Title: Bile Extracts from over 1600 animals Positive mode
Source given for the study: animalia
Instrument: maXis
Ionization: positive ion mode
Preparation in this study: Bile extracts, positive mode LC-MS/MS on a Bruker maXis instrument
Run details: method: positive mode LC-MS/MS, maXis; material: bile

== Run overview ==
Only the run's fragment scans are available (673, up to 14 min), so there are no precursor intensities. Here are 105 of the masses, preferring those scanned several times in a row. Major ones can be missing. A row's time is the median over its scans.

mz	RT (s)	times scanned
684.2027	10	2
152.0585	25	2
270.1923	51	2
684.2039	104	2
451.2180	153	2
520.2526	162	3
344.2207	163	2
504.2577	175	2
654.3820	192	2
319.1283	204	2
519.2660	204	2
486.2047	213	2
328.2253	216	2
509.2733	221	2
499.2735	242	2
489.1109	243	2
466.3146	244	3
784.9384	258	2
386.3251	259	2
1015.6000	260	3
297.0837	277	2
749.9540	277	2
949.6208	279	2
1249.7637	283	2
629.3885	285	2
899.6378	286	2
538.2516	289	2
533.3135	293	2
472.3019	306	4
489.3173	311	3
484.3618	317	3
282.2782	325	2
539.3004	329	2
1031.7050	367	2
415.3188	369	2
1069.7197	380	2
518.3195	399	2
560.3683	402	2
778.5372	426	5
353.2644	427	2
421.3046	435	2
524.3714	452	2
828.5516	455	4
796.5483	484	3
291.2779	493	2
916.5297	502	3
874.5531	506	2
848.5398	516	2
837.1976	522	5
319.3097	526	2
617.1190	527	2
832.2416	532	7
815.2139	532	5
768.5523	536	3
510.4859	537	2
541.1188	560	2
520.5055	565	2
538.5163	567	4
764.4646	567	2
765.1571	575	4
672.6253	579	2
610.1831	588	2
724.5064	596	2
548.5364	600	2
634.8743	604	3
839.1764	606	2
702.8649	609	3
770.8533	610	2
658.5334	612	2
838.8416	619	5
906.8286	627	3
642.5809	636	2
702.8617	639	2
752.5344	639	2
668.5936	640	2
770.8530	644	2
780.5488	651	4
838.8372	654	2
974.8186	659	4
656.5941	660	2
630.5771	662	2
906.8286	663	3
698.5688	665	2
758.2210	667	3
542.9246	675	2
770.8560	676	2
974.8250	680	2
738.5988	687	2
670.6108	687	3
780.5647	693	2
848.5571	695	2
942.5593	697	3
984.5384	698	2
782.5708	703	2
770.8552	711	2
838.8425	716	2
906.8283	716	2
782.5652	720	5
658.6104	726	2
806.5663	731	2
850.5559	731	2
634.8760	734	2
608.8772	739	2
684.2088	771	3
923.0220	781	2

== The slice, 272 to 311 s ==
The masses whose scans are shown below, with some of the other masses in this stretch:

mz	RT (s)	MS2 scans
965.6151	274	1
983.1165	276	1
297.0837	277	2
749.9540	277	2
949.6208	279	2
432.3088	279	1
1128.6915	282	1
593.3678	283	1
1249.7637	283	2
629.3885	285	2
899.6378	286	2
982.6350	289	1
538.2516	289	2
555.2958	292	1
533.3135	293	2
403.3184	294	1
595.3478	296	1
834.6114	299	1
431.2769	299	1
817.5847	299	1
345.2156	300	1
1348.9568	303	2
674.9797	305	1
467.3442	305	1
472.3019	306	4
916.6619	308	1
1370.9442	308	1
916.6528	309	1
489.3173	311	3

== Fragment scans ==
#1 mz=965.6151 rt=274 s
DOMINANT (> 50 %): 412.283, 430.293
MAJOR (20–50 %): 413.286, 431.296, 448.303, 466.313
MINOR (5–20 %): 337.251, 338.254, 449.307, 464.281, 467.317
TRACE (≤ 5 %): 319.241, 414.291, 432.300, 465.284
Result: C54H93O10S2+; most likely C27H46O5S as [2M+H]+. No structure assigned. This ion alone may not settle the call. Estimated probability 0.72.
Peaks:
m/z 337.251 C24H33O+
m/z 319.241 C24H31+

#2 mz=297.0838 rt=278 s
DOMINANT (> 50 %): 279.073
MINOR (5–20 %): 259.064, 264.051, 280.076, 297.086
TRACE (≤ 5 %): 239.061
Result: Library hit: Flunixin; C14H11F3N2O2; [M+H]+; Cc1c(Nc2ncccc2C(=O)O)cccc1C(F)(F)F. Class: Benzenoids / Benzene and substituted derivatives.
Peaks:
m/z 297.086 C14H12F3N2O2+ precursor
m/z 279.073 C14H10F3N2O+
m/z 239.061 C11H9F2N2O2+

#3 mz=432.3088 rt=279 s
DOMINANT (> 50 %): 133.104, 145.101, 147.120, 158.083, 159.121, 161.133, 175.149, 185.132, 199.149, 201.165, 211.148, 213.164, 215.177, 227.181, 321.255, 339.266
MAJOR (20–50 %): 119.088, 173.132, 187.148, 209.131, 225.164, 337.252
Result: The ion is C26H42NO4+. This scan alone may not settle the call. Estimated probability 0.98.
Peaks:
m/z 339.266 C24H35O+
m/z 337.252 C24H33O+
m/z 321.255 C24H33+
m/z 227.181 C17H23+
m/z 225.164 C17H21+
m/z 213.164 C16H21+
m/z 211.148 C16H19+
m/z 201.165 C15H21+
m/z 199.149 C15H19+
m/z 187.148 C14H19+
m/z 185.132 C14H17+
m/z 175.149 C13H19+
m/z 173.132 C13H17+
m/z 161.133 C12H17+
m/z 145.101 C11H13+

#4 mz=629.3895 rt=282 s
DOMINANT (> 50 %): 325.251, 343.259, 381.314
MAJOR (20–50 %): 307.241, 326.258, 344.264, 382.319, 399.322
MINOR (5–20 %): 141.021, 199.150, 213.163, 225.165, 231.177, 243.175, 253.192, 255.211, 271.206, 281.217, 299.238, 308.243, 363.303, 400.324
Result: The ion is C33H57O11+. This scan alone may not settle the call.

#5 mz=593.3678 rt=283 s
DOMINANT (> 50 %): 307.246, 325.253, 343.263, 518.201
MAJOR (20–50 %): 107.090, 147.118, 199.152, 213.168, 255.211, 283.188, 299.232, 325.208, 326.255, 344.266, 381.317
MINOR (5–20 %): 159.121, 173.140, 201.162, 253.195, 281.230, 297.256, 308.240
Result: The ion is C33H53O9+.

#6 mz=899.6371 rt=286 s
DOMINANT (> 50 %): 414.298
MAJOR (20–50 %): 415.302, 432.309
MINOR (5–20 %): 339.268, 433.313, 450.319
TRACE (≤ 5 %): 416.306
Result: The ion is C52H87N2O10+. This scan alone may not settle the call. Estimated probability 0.96.
Peaks:
m/z 339.268 C24H35O+

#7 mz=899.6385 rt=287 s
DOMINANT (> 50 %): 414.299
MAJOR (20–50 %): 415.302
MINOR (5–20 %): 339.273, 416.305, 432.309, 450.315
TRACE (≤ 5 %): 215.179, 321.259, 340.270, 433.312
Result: The ion is C52H87N2O10+. This scan alone may not settle the call. Estimated probability 0.96.
Peaks:
m/z 450.315 C33H40N+
m/z 432.309 C26H42NO4+
m/z 414.299 C26H40NO3+

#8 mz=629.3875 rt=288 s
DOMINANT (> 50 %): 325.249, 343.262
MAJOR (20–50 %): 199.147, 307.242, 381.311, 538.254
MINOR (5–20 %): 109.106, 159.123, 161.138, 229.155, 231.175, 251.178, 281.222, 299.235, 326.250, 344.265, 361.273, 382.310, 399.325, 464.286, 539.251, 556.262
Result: The ion is C33H57O11+. This scan alone may not settle the call. Some main peaks are unassigned, so the spectrum may be mixed.

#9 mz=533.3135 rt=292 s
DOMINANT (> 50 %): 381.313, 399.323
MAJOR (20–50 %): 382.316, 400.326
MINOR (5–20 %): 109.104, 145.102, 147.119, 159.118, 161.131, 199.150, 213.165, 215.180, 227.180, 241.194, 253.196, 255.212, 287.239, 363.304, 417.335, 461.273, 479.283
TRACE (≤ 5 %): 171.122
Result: The ion is C27H49O8S+. Some main peaks are unassigned, so the spectrum may be mixed.

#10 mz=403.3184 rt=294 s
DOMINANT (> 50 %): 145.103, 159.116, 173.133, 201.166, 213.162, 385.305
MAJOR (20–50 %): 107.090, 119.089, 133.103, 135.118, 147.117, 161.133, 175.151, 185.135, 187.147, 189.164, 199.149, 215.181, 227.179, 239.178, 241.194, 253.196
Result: The ion is C26H43O3+. Estimated probability 1.00. Likely class: Steroids and steroid derivatives.
Peaks:
m/z 241.194 C18H25+
m/z 227.179 C17H23+
m/z 215.181 C16H23+
m/z 213.162 C16H21+
m/z 201.166 C15H21+
m/z 199.149 C15H19+
m/z 189.164 C14H21+
m/z 187.147 C14H19+
m/z 173.133 C13H17+
m/z 161.133 C12H17+
m/z 159.116 C12H15+
m/z 147.117 C11H15+
m/z 135.118 C10H15+

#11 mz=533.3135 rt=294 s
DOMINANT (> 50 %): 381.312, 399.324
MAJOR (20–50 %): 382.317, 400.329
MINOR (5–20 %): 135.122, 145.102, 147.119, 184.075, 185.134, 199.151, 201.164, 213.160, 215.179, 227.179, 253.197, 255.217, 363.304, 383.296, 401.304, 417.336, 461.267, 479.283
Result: The ion is C27H49O8S+. This scan alone may not settle the call. Some main peaks are unassigned, so the spectrum may be mixed.

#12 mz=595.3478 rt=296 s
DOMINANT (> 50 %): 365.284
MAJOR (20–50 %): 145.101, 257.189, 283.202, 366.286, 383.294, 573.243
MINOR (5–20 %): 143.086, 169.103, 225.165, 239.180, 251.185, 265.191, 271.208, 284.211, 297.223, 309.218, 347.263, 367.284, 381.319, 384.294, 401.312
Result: Best ion formula, uncertain: C32H51O10+. Estimated probability 0.68.
Peaks:
m/z 383.294 C26H39O2+
m/z 367.284 C22H39O4+
m/z 365.284 C26H37O+
m/z 297.223 C21H29O+
m/z 271.208 C19H27O+
m/z 257.189 C18H25O+
m/z 251.185 C12H27O5+
m/z 239.180 C18H23+
m/z 225.165 C17H21+
m/z 145.101 C11H13+
m/z 143.086 C11H11+

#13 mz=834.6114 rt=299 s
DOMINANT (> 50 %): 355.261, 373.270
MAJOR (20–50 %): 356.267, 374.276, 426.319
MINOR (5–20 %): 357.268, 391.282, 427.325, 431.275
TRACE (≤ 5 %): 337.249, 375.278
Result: The ion is C48H84NO10+.

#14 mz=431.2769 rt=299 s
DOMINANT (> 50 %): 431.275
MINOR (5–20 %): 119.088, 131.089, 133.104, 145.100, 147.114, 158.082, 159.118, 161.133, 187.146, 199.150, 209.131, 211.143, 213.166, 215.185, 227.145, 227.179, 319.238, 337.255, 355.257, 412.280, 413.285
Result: Best ion formula, uncertain: C24H40NaO5+. This scan alone may not settle the call.

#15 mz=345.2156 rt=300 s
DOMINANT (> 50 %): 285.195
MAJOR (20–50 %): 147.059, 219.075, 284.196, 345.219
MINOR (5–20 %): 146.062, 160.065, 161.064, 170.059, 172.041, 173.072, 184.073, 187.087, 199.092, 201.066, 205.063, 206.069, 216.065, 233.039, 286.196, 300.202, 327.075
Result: C20H29N2O3+; most likely C20H28N2O3 as [M+H]+. No structure assigned. Estimated probability 0.82.
Peaks:
m/z 345.219 C20H29N2O3+ precursor
m/z 285.195 C18H25N2O+
m/z 219.075 C11H11N2O3+
m/z 216.065 C12H10NO3+
m/z 205.063 C10H9N2O3+
m/z 201.066 C11H9N2O2+
m/z 187.087 C11H11N2O+
m/z 173.072 C10H9N2O+
m/z 172.041 C10H6NO2+
m/z 170.059 C11H8NO+

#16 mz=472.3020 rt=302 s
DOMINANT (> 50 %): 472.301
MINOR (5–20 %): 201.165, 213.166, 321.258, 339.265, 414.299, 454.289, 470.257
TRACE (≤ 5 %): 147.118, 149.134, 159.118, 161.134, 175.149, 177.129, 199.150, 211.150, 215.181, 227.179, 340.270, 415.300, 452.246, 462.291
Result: C26H43NNaO5+; most likely C26H43NO5 as [M+Na]+. No structure assigned. Estimated probability 0.90. Likely class: Steroids and steroid derivatives.
Ranked candidates for C26H43NO5 [M+Na]+:
9% Glycohyodeoxycholic acid, CC(CCC(=O)NCC(=O)O)C1CCC2C3CC(O)C4CC(O)CCC4(C)C3CCC12C
4% Glycoursodeoxycholic acid, CC(CCC(=O)NCC(=O)O)C1CCC2C3C(O)CC4CC(O)CCC4(C)C3CCC12C
87% something else
Peaks:
m/z 472.301 C26H43NNaO5+ precursor
m/z 339.265 C22H36NaO+
m/z 215.181 C16H23+
m/z 213.166 C16H21+
m/z 211.150 C16H19+
m/z 201.165 C15H21+
m/z 199.150 C15H19+
m/z 177.129 C12H17O+
m/z 175.149 C13H19+
m/z 161.134 C12H17+
m/z 159.118 C12H15+
m/z 147.118 C11H15+

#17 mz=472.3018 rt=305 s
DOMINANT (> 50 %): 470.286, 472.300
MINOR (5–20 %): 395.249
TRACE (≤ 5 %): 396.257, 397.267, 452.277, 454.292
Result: The ion is C26H43NNaO5+.

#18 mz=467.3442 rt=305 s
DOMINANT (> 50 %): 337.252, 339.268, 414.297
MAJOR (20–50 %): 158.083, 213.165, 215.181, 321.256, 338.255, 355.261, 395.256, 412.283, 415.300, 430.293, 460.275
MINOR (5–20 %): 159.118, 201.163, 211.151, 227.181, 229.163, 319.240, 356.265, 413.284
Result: Elutes with scan 16, and together they fit one molecule, C26H43NO5, as [M+Na]+ there and [M+NH4]+ here. [M+NH4]+ of C26H43NO5; best candidate, uncertain: glycodeoxycholic acid, CC(CCC(=O)NCC(=O)O)C1CCC2C3CCC4CC(O)CCC4(C)C3CC(O)C12C. Estimated probability 0.58. Likely class: Steroids and steroid derivatives.
Ranked candidates for C26H43NO5 [M+NH4]+:
58% glycodeoxycholic acid, CC(CCC(=O)NCC(=O)O)C1CCC2C3CCC4CC(O)CCC4(C)C3CC(O)C12C
4% Glycohyodeoxycholic acid, CC(CCC(=O)NCC(=O)O)C1CCC2C3CC(O)C4CC(O)CCC4(C)C3CCC12C
38% something else
Peaks:
m/z 414.297 C26H40NO3+
m/z 395.256 C21H35N2O5+
m/z 339.268 C24H35O+
m/z 227.181 C17H23+
m/z 215.181 C16H23+
m/z 213.165 C16H21+
m/z 201.163 C15H21+
m/z 159.118 C12H15+

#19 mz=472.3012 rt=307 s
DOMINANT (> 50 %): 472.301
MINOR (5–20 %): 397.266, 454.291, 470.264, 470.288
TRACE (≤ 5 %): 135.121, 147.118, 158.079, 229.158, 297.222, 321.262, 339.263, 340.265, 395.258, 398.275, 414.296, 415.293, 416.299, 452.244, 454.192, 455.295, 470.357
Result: Appears at about the same time as scan 18, and the two masses fit one molecule, C26H43NO5, as [M+NH4]+ there and [M+Na]+ here. So this ion is probably C26H43NNaO5+.

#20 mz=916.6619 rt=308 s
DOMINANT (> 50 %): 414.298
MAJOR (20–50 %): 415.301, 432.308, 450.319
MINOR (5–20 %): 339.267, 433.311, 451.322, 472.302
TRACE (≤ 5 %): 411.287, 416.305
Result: The ion is C52H90N3O10+. This ion alone may not settle the call. Estimated probability 0.92.

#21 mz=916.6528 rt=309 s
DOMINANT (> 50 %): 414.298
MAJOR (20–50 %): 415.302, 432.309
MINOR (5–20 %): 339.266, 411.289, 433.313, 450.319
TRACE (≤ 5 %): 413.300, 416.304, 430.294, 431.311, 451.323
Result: Appears at about the same time as scan 18, and together they fit one molecule, C26H43NO5, as [M+NH4]+ there and [2M+NH4]+ here. So this ion is probably C52H90N3O10+.
Peaks:
m/z 431.311 C22H43N2O6+
m/z 413.300 C22H41N2O5+

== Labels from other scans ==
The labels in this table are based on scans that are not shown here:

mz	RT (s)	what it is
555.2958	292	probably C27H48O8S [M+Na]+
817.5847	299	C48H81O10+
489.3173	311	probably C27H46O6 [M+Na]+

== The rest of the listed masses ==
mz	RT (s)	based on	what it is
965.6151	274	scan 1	probably C27H46O5S [2M+H]+
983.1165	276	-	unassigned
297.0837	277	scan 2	putatively Flunixin, C14H11F3N2O2 [M+H]+
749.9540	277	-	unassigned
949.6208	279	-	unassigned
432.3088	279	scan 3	probably C26H42NO4+
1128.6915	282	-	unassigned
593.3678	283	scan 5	probably C33H53O9+
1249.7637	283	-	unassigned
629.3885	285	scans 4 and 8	probably C33H57O11+
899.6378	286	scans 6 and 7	probably C52H87N2O10+
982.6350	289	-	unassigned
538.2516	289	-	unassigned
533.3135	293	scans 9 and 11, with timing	probably [M+H]+ of the molecule that gives 555.2958 (C27H48O8S)
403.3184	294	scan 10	C26H43O3+
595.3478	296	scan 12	tentatively C32H51O10+
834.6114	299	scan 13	probably C48H84NO10+
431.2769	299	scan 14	tentatively C24H40NaO5+
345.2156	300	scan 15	probably C20H28N2O3 [M+H]+
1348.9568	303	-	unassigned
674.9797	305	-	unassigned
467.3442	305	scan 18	tentatively glycodeoxycholic acid, C26H43NO5 [M+NH4]+
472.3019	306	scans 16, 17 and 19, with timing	probably [M+Na]+ of the molecule that gives 467.3442 (tentatively glycodeoxycholic acid)
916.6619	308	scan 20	probably C52H90N3O10+
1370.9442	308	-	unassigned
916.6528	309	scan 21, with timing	probably [2M+NH4]+ of the molecule that gives 467.3442 (tentatively glycodeoxycholic acid)

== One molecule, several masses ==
- At 292 s, 2 masses probably come from one molecule, C27H48O8S: 555.2958 [M+Na]+ and 533.3135 [M+H]+.
- At 305 s, 3 masses probably come from one molecule, tentatively glycodeoxycholic acid (C26H43NO5): 467.3442 [M+NH4]+, 472.3019 [M+Na]+ and 916.6528 [2M+NH4]+.